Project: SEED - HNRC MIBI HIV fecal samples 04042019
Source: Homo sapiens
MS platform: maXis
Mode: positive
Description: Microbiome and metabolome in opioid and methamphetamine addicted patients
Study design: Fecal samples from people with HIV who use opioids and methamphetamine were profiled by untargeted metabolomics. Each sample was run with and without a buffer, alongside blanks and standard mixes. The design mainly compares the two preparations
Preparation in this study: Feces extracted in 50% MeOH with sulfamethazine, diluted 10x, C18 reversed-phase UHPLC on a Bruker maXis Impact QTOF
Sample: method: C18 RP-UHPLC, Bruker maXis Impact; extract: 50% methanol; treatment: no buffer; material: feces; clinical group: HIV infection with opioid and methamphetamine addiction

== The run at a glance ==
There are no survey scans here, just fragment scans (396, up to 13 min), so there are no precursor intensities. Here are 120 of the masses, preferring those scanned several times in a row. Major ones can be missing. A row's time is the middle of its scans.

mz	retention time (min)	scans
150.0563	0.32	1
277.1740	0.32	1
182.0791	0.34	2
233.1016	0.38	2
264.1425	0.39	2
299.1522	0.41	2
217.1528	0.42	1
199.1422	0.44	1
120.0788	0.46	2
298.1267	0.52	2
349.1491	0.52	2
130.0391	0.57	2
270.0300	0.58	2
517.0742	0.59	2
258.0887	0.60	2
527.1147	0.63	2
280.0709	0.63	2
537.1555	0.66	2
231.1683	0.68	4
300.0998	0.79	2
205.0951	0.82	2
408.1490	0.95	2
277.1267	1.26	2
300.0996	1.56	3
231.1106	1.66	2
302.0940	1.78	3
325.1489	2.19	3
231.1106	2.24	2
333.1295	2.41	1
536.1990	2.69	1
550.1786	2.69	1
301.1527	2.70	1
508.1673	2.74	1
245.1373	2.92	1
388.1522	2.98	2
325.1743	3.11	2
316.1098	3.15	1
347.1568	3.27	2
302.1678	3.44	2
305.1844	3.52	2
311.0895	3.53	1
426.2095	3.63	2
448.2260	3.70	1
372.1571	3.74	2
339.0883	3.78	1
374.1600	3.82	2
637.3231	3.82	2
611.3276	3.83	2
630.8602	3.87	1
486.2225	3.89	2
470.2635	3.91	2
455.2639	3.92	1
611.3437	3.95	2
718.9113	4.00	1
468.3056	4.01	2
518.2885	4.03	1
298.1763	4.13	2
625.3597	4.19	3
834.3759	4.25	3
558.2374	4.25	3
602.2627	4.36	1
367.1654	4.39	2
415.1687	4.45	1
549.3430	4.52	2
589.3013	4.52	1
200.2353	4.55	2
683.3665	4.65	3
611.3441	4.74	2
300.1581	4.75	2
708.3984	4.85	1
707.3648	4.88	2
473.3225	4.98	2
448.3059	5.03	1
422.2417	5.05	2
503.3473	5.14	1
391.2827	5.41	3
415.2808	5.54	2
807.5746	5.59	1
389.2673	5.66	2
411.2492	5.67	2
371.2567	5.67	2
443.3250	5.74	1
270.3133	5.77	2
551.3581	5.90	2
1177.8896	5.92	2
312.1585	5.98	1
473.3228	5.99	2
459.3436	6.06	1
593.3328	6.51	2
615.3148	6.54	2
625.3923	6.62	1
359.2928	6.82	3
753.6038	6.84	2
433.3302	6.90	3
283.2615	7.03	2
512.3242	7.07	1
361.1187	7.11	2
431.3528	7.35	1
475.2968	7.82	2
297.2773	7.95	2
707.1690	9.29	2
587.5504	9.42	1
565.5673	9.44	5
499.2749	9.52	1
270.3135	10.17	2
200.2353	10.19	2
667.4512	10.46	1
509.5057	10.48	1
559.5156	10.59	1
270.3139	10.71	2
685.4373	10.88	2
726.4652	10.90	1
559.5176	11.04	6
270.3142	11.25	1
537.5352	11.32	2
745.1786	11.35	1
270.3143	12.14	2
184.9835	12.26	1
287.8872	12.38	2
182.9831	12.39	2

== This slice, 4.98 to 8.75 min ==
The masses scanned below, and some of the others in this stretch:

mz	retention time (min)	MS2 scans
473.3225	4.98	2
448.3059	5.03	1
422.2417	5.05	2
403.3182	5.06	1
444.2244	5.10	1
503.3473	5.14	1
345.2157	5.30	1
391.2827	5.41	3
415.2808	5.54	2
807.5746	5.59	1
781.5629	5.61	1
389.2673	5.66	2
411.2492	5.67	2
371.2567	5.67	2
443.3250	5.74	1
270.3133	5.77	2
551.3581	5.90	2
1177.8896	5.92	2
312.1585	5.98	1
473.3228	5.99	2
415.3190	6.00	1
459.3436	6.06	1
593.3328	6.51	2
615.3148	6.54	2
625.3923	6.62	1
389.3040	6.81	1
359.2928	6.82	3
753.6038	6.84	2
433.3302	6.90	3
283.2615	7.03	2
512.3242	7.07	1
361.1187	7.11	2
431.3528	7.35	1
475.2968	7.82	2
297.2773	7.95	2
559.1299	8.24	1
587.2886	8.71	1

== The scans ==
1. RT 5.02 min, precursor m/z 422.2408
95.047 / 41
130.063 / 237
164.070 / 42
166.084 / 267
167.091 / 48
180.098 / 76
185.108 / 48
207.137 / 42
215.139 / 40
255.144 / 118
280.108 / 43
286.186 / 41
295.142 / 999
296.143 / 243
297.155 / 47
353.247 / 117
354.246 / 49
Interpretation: Ion C25H32N3O3+, likely [M+H]+ of C25H31N3O3; structure open. This scan alone may not settle the call.
Annotated peaks:
130.063 C9H8N+
166.084 C9H12NO2+
207.137 C13H19O2+
295.142 C18H19N2O2+
297.155 C18H21N2O2+

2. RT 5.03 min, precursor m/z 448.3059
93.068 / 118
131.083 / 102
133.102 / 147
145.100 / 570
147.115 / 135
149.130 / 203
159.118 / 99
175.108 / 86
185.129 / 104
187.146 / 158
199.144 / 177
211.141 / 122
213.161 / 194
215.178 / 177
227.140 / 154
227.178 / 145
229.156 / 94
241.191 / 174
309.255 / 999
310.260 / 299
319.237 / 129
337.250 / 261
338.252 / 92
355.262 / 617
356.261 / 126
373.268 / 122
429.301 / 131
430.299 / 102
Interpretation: Composition C26H42NO5+; not identified further. Likely class: Steroids and steroid derivatives.
Annotated peaks:
93.068 C7H9+
131.083 C10H11+
145.100 C11H13+
147.115 C11H15+
185.129 C14H17+
187.146 C14H19+
213.161 C16H21+
215.178 C16H23+
227.140 C16H19O+
227.178 C17H23+
229.156 C16H21O+
241.191 C18H25+
309.255 C23H33+
319.237 C24H31+
337.250 C24H33O+
373.268 C24H37O3+

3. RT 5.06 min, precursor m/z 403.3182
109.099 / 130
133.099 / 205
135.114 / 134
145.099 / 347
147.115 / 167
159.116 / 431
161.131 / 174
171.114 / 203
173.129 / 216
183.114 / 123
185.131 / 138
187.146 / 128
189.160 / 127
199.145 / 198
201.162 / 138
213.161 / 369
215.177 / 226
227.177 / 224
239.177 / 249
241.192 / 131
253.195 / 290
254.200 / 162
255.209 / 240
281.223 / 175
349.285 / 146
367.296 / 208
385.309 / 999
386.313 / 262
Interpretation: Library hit: CC(CCC(O)CCO)C1CCC2C3C(O)CC4CC(O)CCC4(C)C3CC(O)C12C; C26H46O5; [M+H-2H2O]+. Belongs to Steroids and steroid derivatives.
Annotated peaks:
109.099 C8H13+
133.099 C10H13+
135.114 C10H15+
145.099 C11H13+
147.115 C11H15+
159.116 C12H15+
161.131 C12H17+
171.114 C13H15+
173.129 C13H17+
183.114 C14H15+
185.131 C14H17+
187.146 C14H19+
199.145 C15H19+
201.162 C15H21+
213.161 C16H21+
215.177 C16H23+
227.177 C17H23+
241.192 C18H25+
254.200 C19H26+•
349.285 C26H37+
367.296 C26H39O+

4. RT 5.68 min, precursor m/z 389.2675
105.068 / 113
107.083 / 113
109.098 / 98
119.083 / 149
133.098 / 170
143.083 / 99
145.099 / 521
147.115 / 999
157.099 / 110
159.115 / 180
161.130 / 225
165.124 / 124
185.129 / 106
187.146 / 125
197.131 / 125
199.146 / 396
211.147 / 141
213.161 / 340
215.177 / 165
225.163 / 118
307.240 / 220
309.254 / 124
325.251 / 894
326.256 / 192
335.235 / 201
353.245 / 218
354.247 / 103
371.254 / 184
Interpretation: [M+H]+ of C24H36O4; best candidate, uncertain: 3,12-Diketocholanic acid, CC(CCC(=O)O)C1CCC2C3CCC4CC(=O)CCC4(C)C3CC(=O)C12C. Likely class: Steroids and steroid derivatives.
Annotated peaks:
105.068 C8H9+
119.083 C9H11+
143.083 C11H11+
145.099 C11H13+
147.115 C11H15+
157.099 C12H13+
159.115 C12H15+
161.130 C12H17+
165.124 C11H17O+
185.129 C14H17+
187.146 C14H19+
199.146 C15H19+
211.147 C16H19+
213.161 C16H21+
215.177 C16H23+
307.240 C23H31+
309.254 C23H33+
353.245 C24H33O2+
371.254 C24H35O3+
Chance of each structure for C24H36O4 [M+H]+:
3,12-Diketocholanic acid, CC(CCC(=O)O)C1CCC2C3CCC4CC(=O)CCC4(C)C3CC(=O)C12C, p=0.69
7,12-Dioxo-5beta-cholan-24-oic acid, CC(CCC(=O)O)C1CCC2C3C(=O)CC4CCCCC4(C)C3CC(=O)C12C, p=0.03
none of these, p=0.28

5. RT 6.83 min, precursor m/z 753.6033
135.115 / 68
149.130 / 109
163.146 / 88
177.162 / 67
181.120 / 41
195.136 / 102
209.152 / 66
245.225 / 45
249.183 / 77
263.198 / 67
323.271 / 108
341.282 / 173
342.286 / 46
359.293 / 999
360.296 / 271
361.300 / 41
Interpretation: Composition C48H81O6+; not identified further.

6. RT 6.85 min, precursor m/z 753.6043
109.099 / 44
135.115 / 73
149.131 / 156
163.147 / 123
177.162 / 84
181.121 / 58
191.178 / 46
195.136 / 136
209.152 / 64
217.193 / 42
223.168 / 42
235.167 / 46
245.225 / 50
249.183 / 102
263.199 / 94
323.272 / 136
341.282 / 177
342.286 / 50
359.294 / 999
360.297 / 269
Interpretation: Composition C48H81O6+; not identified further.

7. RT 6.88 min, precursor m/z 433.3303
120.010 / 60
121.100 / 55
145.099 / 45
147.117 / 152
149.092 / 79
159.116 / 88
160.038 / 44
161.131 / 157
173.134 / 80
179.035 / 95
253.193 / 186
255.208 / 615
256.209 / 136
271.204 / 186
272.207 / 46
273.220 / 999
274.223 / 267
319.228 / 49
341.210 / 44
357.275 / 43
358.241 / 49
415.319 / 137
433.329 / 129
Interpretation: Composition C27H45O4+; not identified further. This scan alone may not settle the call.

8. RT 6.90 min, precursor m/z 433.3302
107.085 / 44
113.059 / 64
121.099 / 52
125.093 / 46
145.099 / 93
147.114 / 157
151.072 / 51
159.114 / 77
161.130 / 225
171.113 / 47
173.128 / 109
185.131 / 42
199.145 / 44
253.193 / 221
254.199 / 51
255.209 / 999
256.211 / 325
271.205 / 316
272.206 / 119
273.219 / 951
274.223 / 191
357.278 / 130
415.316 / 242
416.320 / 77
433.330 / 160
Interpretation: Tentatively Gitogenin, CC1CCC2(OC1)OC1CC3C4CCC5CC(O)C(O)CC5(C)C4CCC3(C)C1C2C or a related isomer (C27H44O4, [M+H]+). This scan alone may not settle the call.
Annotated peaks:
107.085 C8H11+
113.059 C6H9O2+
121.099 C9H13+
145.099 C11H13+
161.130 C12H17+
185.131 C14H17+
199.145 C15H19+
255.209 C19H27+
273.219 C19H29O+
415.316 C27H43O3+
433.330 C27H45O4+ (precursor)
Chance of each structure for C27H44O4 [M+H]+:
Gitogenin, CC1CCC2(OC1)OC1CC3C4CCC5CC(O)C(O)CC5(C)C4CCC3(C)C1C2C, p=0.35
Rockogenin, CC1CCC2(OC1)OC1CC3C4CCC5CC(O)CCC5(C)C4CC(O)C3(C)C1C2C, p=0.06
Chlorogenin, CC1CCC2(OC1)OC1CC3C4CC(O)C5CC(O)CCC5(C)C4CCC3(C)C1C2C, p=0.05
5beta-spirostan-1beta,3alpha-diol, CC1CCC2(OC1)OC1CC3C4CCC5CC(O)CC(O)C5(C)C4CCC3(C)C1C2C, p=0.04
none of these, p=0.50

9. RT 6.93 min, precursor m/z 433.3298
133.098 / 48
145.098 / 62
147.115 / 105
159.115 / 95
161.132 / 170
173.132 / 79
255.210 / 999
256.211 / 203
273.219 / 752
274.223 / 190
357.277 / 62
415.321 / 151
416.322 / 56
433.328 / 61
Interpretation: Composition C27H45O4+; not identified further. This scan alone may not settle the call.

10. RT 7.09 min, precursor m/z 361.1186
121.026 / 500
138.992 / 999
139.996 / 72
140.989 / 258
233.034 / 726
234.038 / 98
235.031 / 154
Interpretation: [M+H]+ of C20H21ClO4, probably Fenofibrate, CC(C)OC(=O)C(C)(C)Oc1ccc(C(=O)c2ccc(Cl)cc2)cc1. Likely class: Benzene and substituted derivatives.
Annotated peaks:
121.026 C7H5O2+
138.992 C7H4ClO+ (piece *C(=O)c1ccc(Cl)cc1)
233.034 C13H10ClO2+ (piece *Oc1ccc(C(=O)c2ccc(Cl)cc2)cc1)
Chance of each structure for C20H21ClO4 [M+H]+:
Fenofibrate, CC(C)OC(=O)C(C)(C)Oc1ccc(C(=O)c2ccc(Cl)cc2)cc1, p=0.86
propyl 2-[4-(4-chlorobenzoyl)phenoxy]-2-methylpropanoate, CCCOC(=O)C(C)(C)Oc1ccc(C(=O)c2ccc(Cl)cc2)cc1, p=0.06
none of these, p=0.08

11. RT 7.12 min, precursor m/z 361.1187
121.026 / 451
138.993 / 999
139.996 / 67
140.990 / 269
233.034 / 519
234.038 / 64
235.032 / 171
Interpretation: [M+H]+ of C20H21ClO4, probably Fenofibrate, CC(C)OC(=O)C(C)(C)Oc1ccc(C(=O)c2ccc(Cl)cc2)cc1. Likely class: Benzene and substituted derivatives.
Annotated peaks:
121.026 C7H5O2+
138.993 C7H4ClO+ (piece *C(=O)c1ccc(Cl)cc1)
233.034 C13H10ClO2+ (piece *Oc1ccc(C(=O)c2ccc(Cl)cc2)cc1)
Chance of each structure for C20H21ClO4 [M+H]+:
Fenofibrate, CC(C)OC(=O)C(C)(C)Oc1ccc(C(=O)c2ccc(Cl)cc2)cc1, p=0.86
propyl 2-[4-(4-chlorobenzoyl)phenoxy]-2-methylpropanoate, CCCOC(=O)C(C)(C)Oc1ccc(C(=O)c2ccc(Cl)cc2)cc1, p=0.06
none of these, p=0.08

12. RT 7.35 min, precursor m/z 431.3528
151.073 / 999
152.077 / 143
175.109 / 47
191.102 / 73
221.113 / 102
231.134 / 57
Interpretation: Tentative composition C28H47O3+.
Annotated peaks:
151.073 C9H11O2+
175.109 C12H15O+
231.134 C15H19O2+
Chance of each structure for C28H46O3 [M+H]+:
Cc1c(O)cc2c(c1C)OC(C)(C(=O)CCC(C)CCCC(C)CCCC(C)C)CC2 (in silico), p=0.08
Cc1c(O)cc2c(c1C)OC(C)(CCCC(C)CCCC(C)CCCC(C)C)CC2=O, p=0.05
Cc1cc(O)c(C=O)c2c1OC(C)(CCCC(C)CCCC(C)CCCC(C)C)CC2, p=0.04
Cc1c(O)cc2c(c1C)OC(C)(CCCC(C)CCCC(C)CCCC(C)C=O)CC2 (in silico), p=0.03
none of these, p=0.80

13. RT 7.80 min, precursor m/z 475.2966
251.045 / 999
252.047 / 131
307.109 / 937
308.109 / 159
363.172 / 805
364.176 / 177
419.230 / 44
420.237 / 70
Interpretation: Ion C28H44O4P+, likely [M+H]+ of C28H43O4P; structure open.

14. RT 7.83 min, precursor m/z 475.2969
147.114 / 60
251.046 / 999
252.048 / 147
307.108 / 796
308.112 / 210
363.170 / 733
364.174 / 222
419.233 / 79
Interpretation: Ion C28H44O4P+, likely [M+H]+ of C28H43O4P; structure open.

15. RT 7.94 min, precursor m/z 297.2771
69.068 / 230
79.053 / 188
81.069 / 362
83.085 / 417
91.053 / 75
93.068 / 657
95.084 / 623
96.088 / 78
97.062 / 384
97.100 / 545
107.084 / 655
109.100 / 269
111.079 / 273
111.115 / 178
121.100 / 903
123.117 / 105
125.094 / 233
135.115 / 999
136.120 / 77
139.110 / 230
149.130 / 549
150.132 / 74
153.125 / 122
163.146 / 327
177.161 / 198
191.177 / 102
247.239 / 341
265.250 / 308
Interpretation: Ion C19H37O2+, likely [M+H]+ of C19H36O2; structure open. Likely class: Fatty Acyls.
Annotated peaks:
69.068 C5H9+
79.053 C6H7+
81.069 C6H9+
83.085 C6H11+
91.053 C7H7+
95.084 C7H11+
97.100 C7H13+
107.084 C8H11+
109.100 C8H13+
111.079 C7H11O+
111.115 C8H15+
121.100 C9H13+
125.094 C8H13O+
135.115 C10H15+
139.110 C9H15O+
149.130 C11H17+
153.125 C10H17O+
163.146 C12H19+
247.239 C18H31+
265.250 C18H33O+

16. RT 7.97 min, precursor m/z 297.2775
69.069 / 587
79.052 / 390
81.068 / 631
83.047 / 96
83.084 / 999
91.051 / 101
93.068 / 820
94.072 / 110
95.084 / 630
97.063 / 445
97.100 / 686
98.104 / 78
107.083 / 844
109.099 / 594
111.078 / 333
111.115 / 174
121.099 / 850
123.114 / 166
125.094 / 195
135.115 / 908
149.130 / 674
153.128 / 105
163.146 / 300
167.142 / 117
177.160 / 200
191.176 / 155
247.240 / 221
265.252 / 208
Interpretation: Tentatively the lipid FA 18:1 methyl ester (C19H36O2, [M+H]+).
Annotated peaks:
69.069 C5H9+
81.068 C6H9+
83.047 C5H7O+
83.084 C6H11+
93.068 C7H9+
95.084 C7H11+
97.063 C6H9O+
97.100 C7H13+
107.083 C8H11+
109.099 C8H13+
111.115 C8H15+
121.099 C9H13+
125.094 C8H13O+
135.115 C10H15+
149.130 C11H17+
163.146 C12H19+
167.142 C11H19O+
247.240 C18H31+

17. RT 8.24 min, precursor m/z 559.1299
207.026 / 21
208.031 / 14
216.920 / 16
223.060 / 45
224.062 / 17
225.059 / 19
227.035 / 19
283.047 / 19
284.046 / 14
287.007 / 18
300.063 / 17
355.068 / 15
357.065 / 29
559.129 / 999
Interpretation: Reads as siloxane background ion. This scan alone may not settle the call.

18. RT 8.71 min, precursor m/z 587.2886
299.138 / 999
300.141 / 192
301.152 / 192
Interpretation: Tentative composition C33H39N4O6+. Likely class: Tetrapyrroles and derivatives.
Annotated peaks:
301.152 C17H21N2O3+

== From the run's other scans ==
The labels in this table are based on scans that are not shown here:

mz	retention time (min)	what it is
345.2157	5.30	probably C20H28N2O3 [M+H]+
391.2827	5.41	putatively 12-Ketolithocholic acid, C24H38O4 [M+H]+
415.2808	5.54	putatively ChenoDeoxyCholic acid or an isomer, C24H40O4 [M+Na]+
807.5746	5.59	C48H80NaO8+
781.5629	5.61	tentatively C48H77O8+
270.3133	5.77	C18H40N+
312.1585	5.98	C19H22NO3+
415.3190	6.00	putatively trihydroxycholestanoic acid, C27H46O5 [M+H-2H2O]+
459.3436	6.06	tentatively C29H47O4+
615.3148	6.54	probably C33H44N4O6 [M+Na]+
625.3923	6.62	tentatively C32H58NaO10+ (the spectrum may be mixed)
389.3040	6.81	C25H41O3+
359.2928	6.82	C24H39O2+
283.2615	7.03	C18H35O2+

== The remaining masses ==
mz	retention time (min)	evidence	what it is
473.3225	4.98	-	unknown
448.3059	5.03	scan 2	C26H42NO5+
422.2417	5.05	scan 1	probably C25H31N3O3 [M+H]+
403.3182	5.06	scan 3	putatively CC(CCC(O)CCO)C1CCC2C3C(O)CC4CC(O)CCC4(C)C3CC(O)C12C, C26H46O5 [M+H-2H2O]+
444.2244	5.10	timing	probably [M+Na]+ of the molecule that gives 422.2417 (C25H31N3O3)
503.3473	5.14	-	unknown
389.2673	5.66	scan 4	tentatively 3,12-Diketocholanic acid, C24H36O4 [M+H]+
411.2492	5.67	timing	probably [M+Na]+ of the molecule that gives 389.2673 (tentatively 3,12-Diketocholanic acid)
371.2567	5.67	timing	probably [M+H-H2O]+ of the molecule that gives 389.2673 (tentatively 3,12-Diketocholanic acid)
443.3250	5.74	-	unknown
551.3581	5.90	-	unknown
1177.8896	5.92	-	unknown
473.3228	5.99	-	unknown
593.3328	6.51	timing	probably [M+H]+ of the molecule that gives 615.3148 (C33H44N4O6)
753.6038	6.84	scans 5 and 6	probably C48H81O6+
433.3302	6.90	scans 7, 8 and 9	tentatively Gitogenin or an isomer, C27H44O4 [M+H]+
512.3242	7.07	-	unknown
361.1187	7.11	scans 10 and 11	likely Fenofibrate, C20H21ClO4 [M+H]+
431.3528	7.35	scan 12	tentatively C28H47O3+
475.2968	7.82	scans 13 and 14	probably C28H43O4P [M+H]+
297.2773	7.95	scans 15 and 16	tentatively FA 18:1 methyl ester, C19H36O2 [M+H]+
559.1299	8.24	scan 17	probably a siloxane background ion
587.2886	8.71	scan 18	tentatively C33H39N4O6+

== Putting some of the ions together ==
- At 5.05 min, 2 masses probably come from one molecule, C25H31N3O3: 422.2417 [M+H]+ and 444.2244 [M+Na]+.
- At 5.66 min, 3 masses probably come from one molecule, tentatively 3,12-Diketocholanic acid (C24H36O4): 389.2673 [M+H]+, 411.2492 [M+Na]+ and 371.2567 [M+H-H2O]+.
- At 6.54 min, 2 masses probably come from one molecule, C33H44N4O6: 615.3148 [M+Na]+ and 593.3328 [M+H]+.